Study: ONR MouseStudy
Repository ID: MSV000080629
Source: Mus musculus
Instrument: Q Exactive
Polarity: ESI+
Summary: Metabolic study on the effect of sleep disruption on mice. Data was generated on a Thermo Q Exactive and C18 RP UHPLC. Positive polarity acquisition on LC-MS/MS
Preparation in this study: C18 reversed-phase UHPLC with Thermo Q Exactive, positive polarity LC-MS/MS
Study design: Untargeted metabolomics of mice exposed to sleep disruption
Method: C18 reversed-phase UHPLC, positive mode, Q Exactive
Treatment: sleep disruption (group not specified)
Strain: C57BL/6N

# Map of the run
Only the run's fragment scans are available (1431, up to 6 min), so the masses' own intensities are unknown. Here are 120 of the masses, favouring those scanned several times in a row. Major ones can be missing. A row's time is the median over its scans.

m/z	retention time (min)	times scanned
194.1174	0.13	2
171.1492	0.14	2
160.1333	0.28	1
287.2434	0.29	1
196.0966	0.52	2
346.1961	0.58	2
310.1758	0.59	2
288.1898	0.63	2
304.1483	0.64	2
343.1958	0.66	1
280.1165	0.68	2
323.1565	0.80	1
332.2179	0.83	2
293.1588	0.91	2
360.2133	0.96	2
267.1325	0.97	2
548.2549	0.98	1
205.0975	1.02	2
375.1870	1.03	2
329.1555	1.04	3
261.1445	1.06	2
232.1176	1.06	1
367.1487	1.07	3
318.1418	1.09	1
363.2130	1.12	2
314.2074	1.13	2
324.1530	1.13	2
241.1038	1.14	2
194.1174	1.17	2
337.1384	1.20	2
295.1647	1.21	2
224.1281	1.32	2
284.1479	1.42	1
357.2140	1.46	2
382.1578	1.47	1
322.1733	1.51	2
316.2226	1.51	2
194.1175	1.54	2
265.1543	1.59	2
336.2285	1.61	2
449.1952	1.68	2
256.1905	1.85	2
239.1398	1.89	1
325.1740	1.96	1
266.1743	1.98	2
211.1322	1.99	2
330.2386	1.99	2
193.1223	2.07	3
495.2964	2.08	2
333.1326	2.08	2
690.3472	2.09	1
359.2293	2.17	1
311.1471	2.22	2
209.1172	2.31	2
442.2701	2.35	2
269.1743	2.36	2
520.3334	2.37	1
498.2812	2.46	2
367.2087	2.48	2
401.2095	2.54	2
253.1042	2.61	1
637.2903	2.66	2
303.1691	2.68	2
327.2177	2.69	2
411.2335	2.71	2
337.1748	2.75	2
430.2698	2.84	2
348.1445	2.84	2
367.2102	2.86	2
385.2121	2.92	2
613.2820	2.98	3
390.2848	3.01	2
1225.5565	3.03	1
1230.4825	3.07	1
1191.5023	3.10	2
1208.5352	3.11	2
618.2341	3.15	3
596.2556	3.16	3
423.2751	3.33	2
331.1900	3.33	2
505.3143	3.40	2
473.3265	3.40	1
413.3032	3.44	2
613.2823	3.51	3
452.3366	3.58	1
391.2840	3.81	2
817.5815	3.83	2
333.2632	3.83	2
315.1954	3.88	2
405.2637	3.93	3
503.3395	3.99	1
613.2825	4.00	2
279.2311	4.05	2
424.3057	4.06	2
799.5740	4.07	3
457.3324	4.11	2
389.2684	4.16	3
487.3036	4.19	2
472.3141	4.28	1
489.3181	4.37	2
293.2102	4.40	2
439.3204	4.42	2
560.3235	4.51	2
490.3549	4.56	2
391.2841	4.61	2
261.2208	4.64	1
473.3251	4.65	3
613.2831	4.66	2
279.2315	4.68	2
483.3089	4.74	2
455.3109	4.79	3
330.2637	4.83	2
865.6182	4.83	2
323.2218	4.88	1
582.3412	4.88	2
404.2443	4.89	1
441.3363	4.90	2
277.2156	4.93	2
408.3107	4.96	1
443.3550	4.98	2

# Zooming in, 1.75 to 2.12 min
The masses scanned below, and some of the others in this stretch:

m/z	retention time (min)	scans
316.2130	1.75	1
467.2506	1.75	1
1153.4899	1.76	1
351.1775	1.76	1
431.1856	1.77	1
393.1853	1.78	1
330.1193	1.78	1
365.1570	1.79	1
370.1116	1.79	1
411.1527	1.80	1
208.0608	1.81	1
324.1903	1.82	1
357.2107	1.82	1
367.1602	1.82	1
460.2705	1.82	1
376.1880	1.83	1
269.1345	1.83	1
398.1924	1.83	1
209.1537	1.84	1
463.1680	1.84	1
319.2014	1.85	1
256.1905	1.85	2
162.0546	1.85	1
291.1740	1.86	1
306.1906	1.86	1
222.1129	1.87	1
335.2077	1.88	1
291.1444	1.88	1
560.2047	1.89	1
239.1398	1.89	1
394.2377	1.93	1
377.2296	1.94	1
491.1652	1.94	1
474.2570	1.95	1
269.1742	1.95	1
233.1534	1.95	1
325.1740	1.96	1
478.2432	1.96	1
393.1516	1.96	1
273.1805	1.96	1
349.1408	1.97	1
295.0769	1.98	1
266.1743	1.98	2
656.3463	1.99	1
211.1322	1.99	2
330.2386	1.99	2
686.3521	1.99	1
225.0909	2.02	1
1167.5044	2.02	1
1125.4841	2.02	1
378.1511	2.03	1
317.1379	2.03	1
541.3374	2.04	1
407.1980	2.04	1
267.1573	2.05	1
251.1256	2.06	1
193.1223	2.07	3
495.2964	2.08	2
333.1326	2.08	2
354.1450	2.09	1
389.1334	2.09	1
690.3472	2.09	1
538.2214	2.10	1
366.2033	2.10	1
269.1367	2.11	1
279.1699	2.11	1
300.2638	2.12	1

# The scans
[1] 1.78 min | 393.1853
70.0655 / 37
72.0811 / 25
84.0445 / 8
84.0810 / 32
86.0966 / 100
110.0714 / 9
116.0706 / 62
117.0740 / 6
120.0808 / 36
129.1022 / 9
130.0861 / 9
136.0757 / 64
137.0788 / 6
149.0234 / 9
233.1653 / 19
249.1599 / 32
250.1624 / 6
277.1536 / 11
By mass alone: 136.0757 C8H10NO+, 120.0808 C8H10N+, 116.0706 C5H10NO2+, 86.0966 C5H12N+, 84.0810 C5H10N+, 84.0445 C4H6NO+, 72.0811 C4H10N+, 70.0655 C4H8N+.

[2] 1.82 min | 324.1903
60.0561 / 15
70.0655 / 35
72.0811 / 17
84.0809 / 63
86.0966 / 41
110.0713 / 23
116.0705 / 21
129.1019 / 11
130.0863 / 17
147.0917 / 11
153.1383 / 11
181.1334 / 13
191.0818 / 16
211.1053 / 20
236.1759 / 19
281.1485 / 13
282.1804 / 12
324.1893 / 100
Candidate ion formulas, none certain: C16H26N3O4+ 0.42. Neutral losses: C2H2O to 282.1804. By mass alone: 153.1383 C9H17N2+, 147.0917 C9H11N2+, 130.0863 C6H12NO2+, 116.0705 C5H10NO2+, 86.0966 C5H12N+, 84.0809 C5H10N+, 72.0811 C4H10N+, 70.0655 C4H8N+.

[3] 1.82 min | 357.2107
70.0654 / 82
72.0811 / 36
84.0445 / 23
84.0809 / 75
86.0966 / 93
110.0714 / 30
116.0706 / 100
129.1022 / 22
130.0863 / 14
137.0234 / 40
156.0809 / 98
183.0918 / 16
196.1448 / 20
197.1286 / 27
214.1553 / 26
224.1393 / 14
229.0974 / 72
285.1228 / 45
C16H29N4O5+; most likely C16H28N4O5 as [M+H]+. No structure assigned. A better scan would help confirm this.
Peak formulas, by exact mass: 229.0974: C13H13N2O2+; 224.1393: C11H18N3O2+; 214.1553: C10H20N3O2+; 197.1286: C10H17N2O2+; 196.1448: C10H18N3O+; 183.0918: C12H11N2+; 156.0809: C11H10N+; 137.0234: C7H5O3+; 130.0863: C6H12NO2+; 129.1022: C6H13N2O+; 116.0706: C5H10NO2+; 110.0714: C5H8N3+; 86.0966: C5H12N+; 84.0809: C5H10N+; 84.0445: C4H6NO+; 72.0811: C4H10N+; 70.0654: C4H8N+

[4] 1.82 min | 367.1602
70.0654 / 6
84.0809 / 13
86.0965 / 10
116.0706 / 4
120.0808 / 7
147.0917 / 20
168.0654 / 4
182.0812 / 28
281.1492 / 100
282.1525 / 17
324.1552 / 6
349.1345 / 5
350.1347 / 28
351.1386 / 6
Ion formula probably C16H23N4O6+. A better scan would help confirm this.
Peak formulas, by exact mass: 350.1347: C16H20N3O6+ loss of NH3; 324.1552: C15H22N3O5+ loss of HNCO; 281.1492: C14H21N2O4+ loss of C2H2N2O2; 182.0812: C9H12NO3+; 168.0654: C8H10NO3+; 147.0917: C9H11N2+; 120.0808: C8H10N+; 116.0706: C5H10NO2+; 86.0965: C5H12N+; 84.0809: C5H10N+; 70.0654: C4H8N+

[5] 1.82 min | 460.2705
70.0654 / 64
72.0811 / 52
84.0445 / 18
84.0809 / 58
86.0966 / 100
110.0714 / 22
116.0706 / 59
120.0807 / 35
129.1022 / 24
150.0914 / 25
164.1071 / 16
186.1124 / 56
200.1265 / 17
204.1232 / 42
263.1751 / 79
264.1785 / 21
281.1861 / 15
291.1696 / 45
By mass alone: 164.1071 C10H14NO+, 150.0914 C9H12NO+, 120.0807 C8H10N+, 116.0706 C5H10NO2+, 86.0966 C5H12N+, 84.0809 C5H10N+, 84.0445 C4H6NO+, 72.0811 C4H10N+, 70.0654 C4H8N+.

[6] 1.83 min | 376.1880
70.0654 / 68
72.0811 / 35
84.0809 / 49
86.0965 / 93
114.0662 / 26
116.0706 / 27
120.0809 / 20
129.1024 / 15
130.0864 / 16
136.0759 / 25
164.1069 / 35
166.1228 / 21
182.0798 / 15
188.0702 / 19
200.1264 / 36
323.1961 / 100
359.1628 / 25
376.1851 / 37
Ion formula probably C19H26N3O5+. A better scan would help confirm this.
Peak formulas, by exact mass: 376.1851: precursor; 188.0702: C11H10NO2+; 166.1228: C10H16NO+; 164.1069: C10H14NO+; 136.0759: C8H10NO+; 130.0864: C6H12NO2+; 129.1024: C6H13N2O+; 120.0809: C8H10N+; 116.0706: C5H10NO2+; 114.0662: C4H8N3O+; 86.0965: C5H12N+; 84.0809: C5H10N+; 72.0811: C4H10N+; 70.0654: C4H8N+

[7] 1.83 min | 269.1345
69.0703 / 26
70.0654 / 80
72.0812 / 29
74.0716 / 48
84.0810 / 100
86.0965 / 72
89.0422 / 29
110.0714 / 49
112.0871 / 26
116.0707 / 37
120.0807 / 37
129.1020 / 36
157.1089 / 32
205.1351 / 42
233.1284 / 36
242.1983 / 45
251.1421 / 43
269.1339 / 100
By mass alone: 116.0707 C5H10NO2+, 74.0716 C2H8N3+, 72.0812 C4H10N+, 70.0654 C4H8N+, 69.0703 C5H9+.

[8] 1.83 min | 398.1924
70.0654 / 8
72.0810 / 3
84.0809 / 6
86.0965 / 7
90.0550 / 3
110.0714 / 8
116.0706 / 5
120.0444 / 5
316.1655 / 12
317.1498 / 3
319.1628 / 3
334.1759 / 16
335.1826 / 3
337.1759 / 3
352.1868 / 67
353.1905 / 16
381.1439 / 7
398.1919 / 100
Ion formula probably C18H28N3O7+.
Peak formulas, by exact mass: 398.1919: precursor; 352.1868: C17H26N3O5+ loss of CH2O2; 337.1759: C17H25N2O5+ loss of CH3NO2; 334.1759: C17H24N3O4+ loss of CH2O2 + H2O; 317.1498: C17H21N2O4+; 316.1655: C17H22N3O3+; 120.0444: C7H6NO+; 116.0706: C5H10NO2+; 110.0714: C5H8N3+; 90.0550: C3H8NO2+; 86.0965: C5H12N+; 84.0809: C5H10N+; 72.0810: C4H10N+; 70.0654: C4H8N+

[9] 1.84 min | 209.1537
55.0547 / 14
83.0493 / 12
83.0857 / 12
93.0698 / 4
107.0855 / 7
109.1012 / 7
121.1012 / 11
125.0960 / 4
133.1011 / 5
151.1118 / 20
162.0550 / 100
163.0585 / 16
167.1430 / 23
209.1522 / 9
C13H21O2+; most likely C13H20O2 as [M+H]+. No structure assigned.

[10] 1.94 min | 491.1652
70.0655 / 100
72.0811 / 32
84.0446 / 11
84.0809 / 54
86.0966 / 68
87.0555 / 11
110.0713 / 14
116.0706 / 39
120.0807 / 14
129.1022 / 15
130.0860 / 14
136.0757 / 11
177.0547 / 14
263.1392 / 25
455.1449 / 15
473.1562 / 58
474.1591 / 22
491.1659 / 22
Candidate ion formulas, none certain: C23H27N2O10+ 0.70. Under C23H27N2O10+: fragments: 473.1562 C23H25N2O9+, 455.1449 C23H23N2O8+, 263.1392 C14H19N2O3+, 177.0547 C10H9O3+, 136.0757 C8H10NO+, 130.0860 C6H12NO2+, 129.1022 C6H13N2O+, 120.0807 C8H10N+, 116.0706 C5H10NO2+, 87.0555 C3H7N2O+, 86.0966 C5H12N+, 84.0809 C5H10N+, 84.0446 C4H6NO+, 72.0811 C4H10N+, 70.0655 C4H8N+. Neutral losses: H2O to 473.1562, 2 H2O to 455.1449.

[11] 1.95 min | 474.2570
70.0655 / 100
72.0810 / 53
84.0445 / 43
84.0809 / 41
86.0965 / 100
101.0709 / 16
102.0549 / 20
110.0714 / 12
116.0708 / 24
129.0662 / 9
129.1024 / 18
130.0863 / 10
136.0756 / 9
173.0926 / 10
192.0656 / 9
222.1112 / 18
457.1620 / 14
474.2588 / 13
C20H36N5O8+; most likely C20H35N5O8 as [M+H]+. No structure assigned.
Peak formulas, by exact mass: 474.2588: precursor; 192.0656: C10H10NO3+; 173.0926: C7H13N2O3+; 136.0756: C8H10NO+; 130.0863: C6H12NO2+; 129.1024: C6H13N2O+; 129.0662: C5H9N2O2+; 116.0708: C5H10NO2+; 110.0714: C5H8N3+; 102.0549: C4H8NO2+; 101.0709: C4H9N2O+; 86.0965: C5H12N+; 84.0809: C5H10N+; 84.0445: C4H6NO+; 72.0810: C4H10N+; 70.0655: C4H8N+

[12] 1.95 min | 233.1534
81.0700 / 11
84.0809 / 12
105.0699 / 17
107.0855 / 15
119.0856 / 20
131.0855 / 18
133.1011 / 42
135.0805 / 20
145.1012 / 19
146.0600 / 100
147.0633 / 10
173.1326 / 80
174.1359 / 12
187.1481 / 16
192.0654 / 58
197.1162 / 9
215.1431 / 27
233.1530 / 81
Neutral losses: H2O to 215.1431, CH2O2 to 187.1481, C2H4O2 to 173.1326. By mass alone: 173.1326 C13H17+, 145.1012 C11H13+, 135.0805 C9H11O+, 131.0855 C10H11+, 119.0856 C9H11+, 107.0855 C8H11+, 105.0699 C8H9+, 84.0809 C5H10N+, 81.0700 C6H9+.

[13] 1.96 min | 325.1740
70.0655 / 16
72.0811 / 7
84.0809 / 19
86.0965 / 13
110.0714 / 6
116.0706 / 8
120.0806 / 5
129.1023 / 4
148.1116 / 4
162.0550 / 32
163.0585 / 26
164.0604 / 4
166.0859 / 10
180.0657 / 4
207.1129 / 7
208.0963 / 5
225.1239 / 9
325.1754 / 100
Ion formula probably C16H25N2O5+. A better scan would help confirm this.
Peak formulas, by exact mass: 325.1754: precursor; 225.1239: C11H17N2O3+; 208.0963: C11H14NO3+; 207.1129: C11H15N2O2+; 180.0657: C9H10NO3+; 166.0859: C9H12NO2+; 162.0550: C9H8NO2+; 148.1116: C10H14N+; 129.1023: C6H13N2O+; 120.0806: C8H10N+; 116.0706: C5H10NO2+; 86.0965: C5H12N+; 84.0809: C5H10N+; 72.0811: C4H10N+; 70.0655: C4H8N+

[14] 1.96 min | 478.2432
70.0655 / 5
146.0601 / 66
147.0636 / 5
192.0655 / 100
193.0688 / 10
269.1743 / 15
Ion formula probably C25H36NO8+.
Peak formulas, by exact mass: 269.1743: C15H25O4+; 192.0655: C10H10NO3+; 146.0601: C9H8NO+; 70.0655: C4H8N+

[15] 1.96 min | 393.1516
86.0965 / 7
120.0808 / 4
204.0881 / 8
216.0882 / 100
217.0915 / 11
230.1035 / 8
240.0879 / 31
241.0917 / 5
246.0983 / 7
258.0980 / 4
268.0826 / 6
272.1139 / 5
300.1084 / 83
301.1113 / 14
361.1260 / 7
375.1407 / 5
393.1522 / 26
[M+H]+ of C16H20N6O6; best candidate, uncertain: COC(=O)NC(C(=O)OC)C(O)Cc1c(C)nc2n(C)c3nc[nH]c3c(=O)n12. Class: Carboxylic acids and derivatives.
Peak formulas, by exact mass: 393.1522: precursor; 375.1407: C16H19N6O5+ loss of H2O; 361.1260: C15H17N6O5+ loss of CH4O; 300.1084: C14H14N5O3+ loss of C2H7NO3; 216.0882: C10H10N5O+; 204.0881: C9H10N5O+; 120.0808: C8H10N+; 86.0965: C5H12N+
Possible structures for C16H20N6O6 [M+H]+ (probability): 66% COC(=O)NC(C(=O)OC)C(O)Cc1c(C)nc2n(C)c3nc[nH]c3c(=O)n12; 3% COC(=O)NC(CC(O)c1c(C)nc2n(C)c3nc[nH]c3c(=O)n12)C(=O)OC (in silico); 31% none of these

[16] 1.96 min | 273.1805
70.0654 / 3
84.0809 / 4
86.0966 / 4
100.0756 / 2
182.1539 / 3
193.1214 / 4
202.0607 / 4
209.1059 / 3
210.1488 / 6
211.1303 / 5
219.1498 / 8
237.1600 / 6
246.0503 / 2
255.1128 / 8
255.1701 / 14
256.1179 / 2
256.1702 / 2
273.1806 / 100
Ion formula probably C13H25N2O4+. A better scan would help confirm this.
Peak formulas, by exact mass: 273.1806: precursor; 255.1701: C13H23N2O3+ loss of H2O; 237.1600: C13H21N2O2+ loss of 2 H2O; 219.1498: C13H19N2O+ loss of 3 H2O; 210.1488: C12H20NO2+ loss of CH5NO2; 193.1214: C12H17O2+; 182.1539: C11H20NO+ loss of C2H5NO3; 100.0756: C5H10NO+; 86.0966: C5H12N+; 84.0809: C5H10N+; 70.0654: C4H8N+

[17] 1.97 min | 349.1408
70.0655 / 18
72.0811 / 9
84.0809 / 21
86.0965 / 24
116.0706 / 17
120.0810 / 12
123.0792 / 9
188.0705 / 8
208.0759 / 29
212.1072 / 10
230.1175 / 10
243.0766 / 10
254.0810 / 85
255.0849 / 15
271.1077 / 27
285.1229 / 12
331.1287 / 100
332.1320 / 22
Candidate ion formulas, none certain: C17H21N2O6+ 0.23. By mass alone: 120.0810 C8H10N+, 116.0706 C5H10NO2+, 86.0965 C5H12N+, 84.0809 C5H10N+, 72.0811 C4H10N+, 70.0655 C4H8N+.

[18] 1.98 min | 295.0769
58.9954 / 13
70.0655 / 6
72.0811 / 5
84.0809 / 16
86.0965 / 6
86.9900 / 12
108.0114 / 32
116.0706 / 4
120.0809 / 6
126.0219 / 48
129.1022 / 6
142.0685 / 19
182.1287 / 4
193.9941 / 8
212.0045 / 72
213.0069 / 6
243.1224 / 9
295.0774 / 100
C10H19N2O4S2+; most likely C10H18N2O4S2 as [M+H]+. No structure assigned. Class: Carboxylic acids and derivatives.
Peak formulas, by exact mass: 295.0774: precursor; 212.0045: C5H10NO4S2+ loss of C5H9N; 193.9941: C5H8NO3S2+; 142.0685: C7H12NS+; 129.1022: C6H13N2O+; 126.0219: C2H8NO3S+; 120.0809: C8H10N+; 116.0706: C5H10NO2+; 108.0114: C2H6NO2S+; 86.9900: C3H3OS+; 86.0965: C5H12N+; 84.0809: C5H10N+; 72.0811: C4H10N+; 70.0655: C4H8N+; 58.9954: C2H3S+
Possible structures for C10H18N2O4S2 [M+H]+ (probability): 48% CCC(C)C1=NC(C(=O)NCCS(=O)(=O)O)CS1; 52% none of these

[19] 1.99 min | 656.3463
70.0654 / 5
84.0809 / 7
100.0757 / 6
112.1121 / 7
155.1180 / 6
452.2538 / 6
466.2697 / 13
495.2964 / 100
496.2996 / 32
C26H54N7O8S2+; most likely C13H25N3O4S as [2M+NH4]+. No structure assigned. Another ion of the same compound would help confirm this.
Peak formulas, by exact mass: 466.2697: C19H40N5O6S+; 452.2538: C18H38N5O6S+; 155.1180: C8H15N2O+; 112.1121: C7H14N+; 100.0757: C5H10NO+; 84.0809: C5H10N+; 70.0654: C4H8N+

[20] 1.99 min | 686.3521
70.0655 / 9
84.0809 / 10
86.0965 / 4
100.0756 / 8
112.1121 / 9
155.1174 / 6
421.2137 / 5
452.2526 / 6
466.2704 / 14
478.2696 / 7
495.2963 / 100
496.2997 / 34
By mass alone: 112.1121 C7H14N+, 84.0809 C5H10N+, 70.0655 C4H8N+.

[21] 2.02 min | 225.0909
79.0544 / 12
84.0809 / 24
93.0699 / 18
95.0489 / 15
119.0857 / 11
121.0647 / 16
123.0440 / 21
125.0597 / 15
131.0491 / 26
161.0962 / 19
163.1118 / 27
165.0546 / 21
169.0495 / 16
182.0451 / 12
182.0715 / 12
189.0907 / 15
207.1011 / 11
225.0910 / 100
By mass alone: 119.0857 C9H11+, 93.0699 C7H9+, 84.0809 C5H10N+, 79.0544 C6H7+.

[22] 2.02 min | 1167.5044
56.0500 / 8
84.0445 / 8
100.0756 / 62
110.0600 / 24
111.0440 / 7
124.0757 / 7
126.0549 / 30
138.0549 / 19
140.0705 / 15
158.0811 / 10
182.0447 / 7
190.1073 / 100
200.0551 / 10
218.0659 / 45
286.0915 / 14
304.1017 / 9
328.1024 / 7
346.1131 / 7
By mass alone: 84.0445 C4H6NO+, 56.0500 C3H6N+.

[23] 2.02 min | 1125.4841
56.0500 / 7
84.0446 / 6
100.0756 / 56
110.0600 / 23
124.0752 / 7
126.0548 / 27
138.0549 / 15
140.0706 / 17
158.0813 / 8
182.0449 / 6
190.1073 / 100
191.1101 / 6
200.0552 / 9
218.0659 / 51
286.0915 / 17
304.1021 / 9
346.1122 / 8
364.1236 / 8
By mass alone: 158.0813 C7H12NO3+, 84.0446 C4H6NO+, 56.0500 C3H6N+.

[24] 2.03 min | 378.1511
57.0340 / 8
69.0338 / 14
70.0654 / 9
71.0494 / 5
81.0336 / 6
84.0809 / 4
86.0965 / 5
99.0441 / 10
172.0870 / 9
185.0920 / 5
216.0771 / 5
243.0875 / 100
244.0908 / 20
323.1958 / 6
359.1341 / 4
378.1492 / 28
By mass alone: 99.0441 C5H7O2+, 86.0965 C5H12N+, 81.0336 C5H5O+, 70.0654 C4H8N+, 69.0338 C4H5O+, 57.0340 C3H5O+.

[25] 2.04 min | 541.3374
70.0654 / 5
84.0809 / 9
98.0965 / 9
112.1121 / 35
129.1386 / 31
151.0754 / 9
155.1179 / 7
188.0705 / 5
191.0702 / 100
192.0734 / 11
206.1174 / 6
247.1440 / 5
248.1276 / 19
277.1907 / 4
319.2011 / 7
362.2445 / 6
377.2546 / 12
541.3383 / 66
C30H45N4O5+; most likely C30H44N4O5 as [M+H]+. No structure assigned.
Peak formulas, by exact mass: 541.3383: precursor; 377.2546: C20H33N4O3+; 362.2445: C20H32N3O3+; 319.2011: C18H27N2O3+; 277.1907: C16H25N2O2+; 248.1276: C14H18NO3+; 247.1440: C14H19N2O2+; 206.1174: C12H16NO2+; 191.0702: C11H11O3+; 188.0705: C11H10NO2+; 155.1179: C8H15N2O+; 151.0754: C9H11O2+; 129.1386: C7H17N2+; 112.1121: C7H14N+; 98.0965: C6H12N+; 84.0809: C5H10N+; 70.0654: C4H8N+

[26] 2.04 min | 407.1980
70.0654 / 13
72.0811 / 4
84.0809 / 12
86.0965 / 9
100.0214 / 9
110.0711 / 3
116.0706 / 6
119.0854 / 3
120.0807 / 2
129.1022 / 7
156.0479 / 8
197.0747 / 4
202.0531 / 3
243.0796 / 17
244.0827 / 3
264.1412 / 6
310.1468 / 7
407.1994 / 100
By mass alone: 120.0807 C8H10N+, 119.0854 C9H11+, 116.0706 C5H10NO2+, 110.0711 C5H8N3+, 86.0965 C5H12N+, 84.0809 C5H10N+, 72.0811 C4H10N+, 70.0654 C4H8N+.

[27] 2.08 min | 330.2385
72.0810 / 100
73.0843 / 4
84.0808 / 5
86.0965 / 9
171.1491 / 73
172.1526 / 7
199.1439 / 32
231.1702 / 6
C16H32N3O4+; most likely C16H31N3O4 as [M+H]+. No structure assigned.
Peak formulas, by exact mass: 231.1702: C11H23N2O3+ loss of C5H9NO; 199.1439: C10H19N2O2+; 171.1491: C9H19N2O+; 86.0965: C5H12N+; 84.0808: C5H10N+; 72.0810: C4H10N+
Possible structures for C16H31N3O4 [M+H]+ (probability): 29% Val-Val-Leu, CC(C)CC(NC(=O)C(NC(=O)C(N)C(C)C)C(C)C)C(=O)O; 18% Val-Val-Ile, CCC(C)C(NC(=O)C(NC(=O)C(N)C(C)C)C(C)C)C(=O)O; 53% none of these

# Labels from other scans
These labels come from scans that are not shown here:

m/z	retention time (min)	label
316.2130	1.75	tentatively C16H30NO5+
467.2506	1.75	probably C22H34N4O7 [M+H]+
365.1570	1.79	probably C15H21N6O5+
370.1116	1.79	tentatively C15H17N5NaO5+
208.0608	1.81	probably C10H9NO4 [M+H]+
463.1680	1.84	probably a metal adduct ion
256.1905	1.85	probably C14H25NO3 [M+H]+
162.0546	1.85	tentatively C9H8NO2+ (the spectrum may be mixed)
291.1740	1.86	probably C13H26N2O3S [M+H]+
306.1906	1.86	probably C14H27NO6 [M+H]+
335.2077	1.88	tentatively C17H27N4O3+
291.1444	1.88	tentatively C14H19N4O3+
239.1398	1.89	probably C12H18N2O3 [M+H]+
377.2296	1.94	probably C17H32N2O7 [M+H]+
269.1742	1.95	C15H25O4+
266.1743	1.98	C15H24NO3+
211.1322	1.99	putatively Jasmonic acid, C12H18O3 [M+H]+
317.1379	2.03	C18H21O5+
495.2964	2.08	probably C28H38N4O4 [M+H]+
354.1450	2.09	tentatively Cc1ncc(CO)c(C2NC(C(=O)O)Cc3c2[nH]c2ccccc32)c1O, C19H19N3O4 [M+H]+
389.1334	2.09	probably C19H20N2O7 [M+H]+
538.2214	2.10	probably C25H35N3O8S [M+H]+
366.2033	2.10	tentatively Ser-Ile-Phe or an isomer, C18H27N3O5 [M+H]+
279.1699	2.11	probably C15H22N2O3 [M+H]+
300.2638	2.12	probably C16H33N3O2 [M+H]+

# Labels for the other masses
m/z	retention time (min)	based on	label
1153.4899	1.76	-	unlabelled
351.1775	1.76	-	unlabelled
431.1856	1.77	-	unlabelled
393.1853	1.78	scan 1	unlabelled
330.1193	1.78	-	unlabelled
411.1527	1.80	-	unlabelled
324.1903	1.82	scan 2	unlabelled
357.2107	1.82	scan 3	probably C16H28N4O5 [M+H]+
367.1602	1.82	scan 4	tentatively C16H23N4O6+
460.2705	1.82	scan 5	unlabelled
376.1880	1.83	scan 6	tentatively C19H26N3O5+
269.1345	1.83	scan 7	unlabelled
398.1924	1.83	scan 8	tentatively C18H28N3O7+
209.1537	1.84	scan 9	probably C13H20O2 [M+H]+
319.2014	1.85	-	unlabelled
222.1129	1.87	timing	probably [M+H-NH3]+ of the molecule that gives 239.1398 (C12H18N2O3)
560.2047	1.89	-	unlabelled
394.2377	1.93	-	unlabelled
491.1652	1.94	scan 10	unlabelled
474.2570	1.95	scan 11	probably C20H35N5O8 [M+H]+
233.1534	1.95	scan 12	unlabelled
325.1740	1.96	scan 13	tentatively C16H25N2O5+
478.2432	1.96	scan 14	tentatively C25H36NO8+
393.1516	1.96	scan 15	tentatively COC(=O)NC(C(=O)OC)C(O)Cc1c(C)nc2n(C)c3nc[nH]c3c(=O)n12, C16H20N6O6 [M+H]+
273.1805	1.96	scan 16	tentatively C13H25N2O4+
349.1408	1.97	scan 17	unlabelled
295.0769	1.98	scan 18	probably C10H18N2O4S2 [M+H]+
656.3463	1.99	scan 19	probably C13H25N3O4S [2M+NH4]+
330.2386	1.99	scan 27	probably C16H31N3O4 [M+H]+
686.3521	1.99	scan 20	unlabelled
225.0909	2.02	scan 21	unlabelled
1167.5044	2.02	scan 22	unlabelled
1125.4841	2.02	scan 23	unlabelled
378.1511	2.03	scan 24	unlabelled
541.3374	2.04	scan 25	probably C30H44N4O5 [M+H]+
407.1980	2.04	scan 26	unlabelled
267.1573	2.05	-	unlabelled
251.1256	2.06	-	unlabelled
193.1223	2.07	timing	probably [M+H-H2O]+ of the molecule that gives 211.1322 (putatively Jasmonic acid)
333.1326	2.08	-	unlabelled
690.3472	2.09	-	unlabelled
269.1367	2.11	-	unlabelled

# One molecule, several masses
- At 1.89 min, 2 masses probably come from one molecule, C12H18N2O3: 239.1398 [M+H]+ and 222.1129 [M+H-NH3]+.
- At 1.99 min, 2 masses probably come from one molecule, putatively Jasmonic acid (C12H18O3): 211.1322 [M+H]+ and 193.1223 [M+H-H2O]+.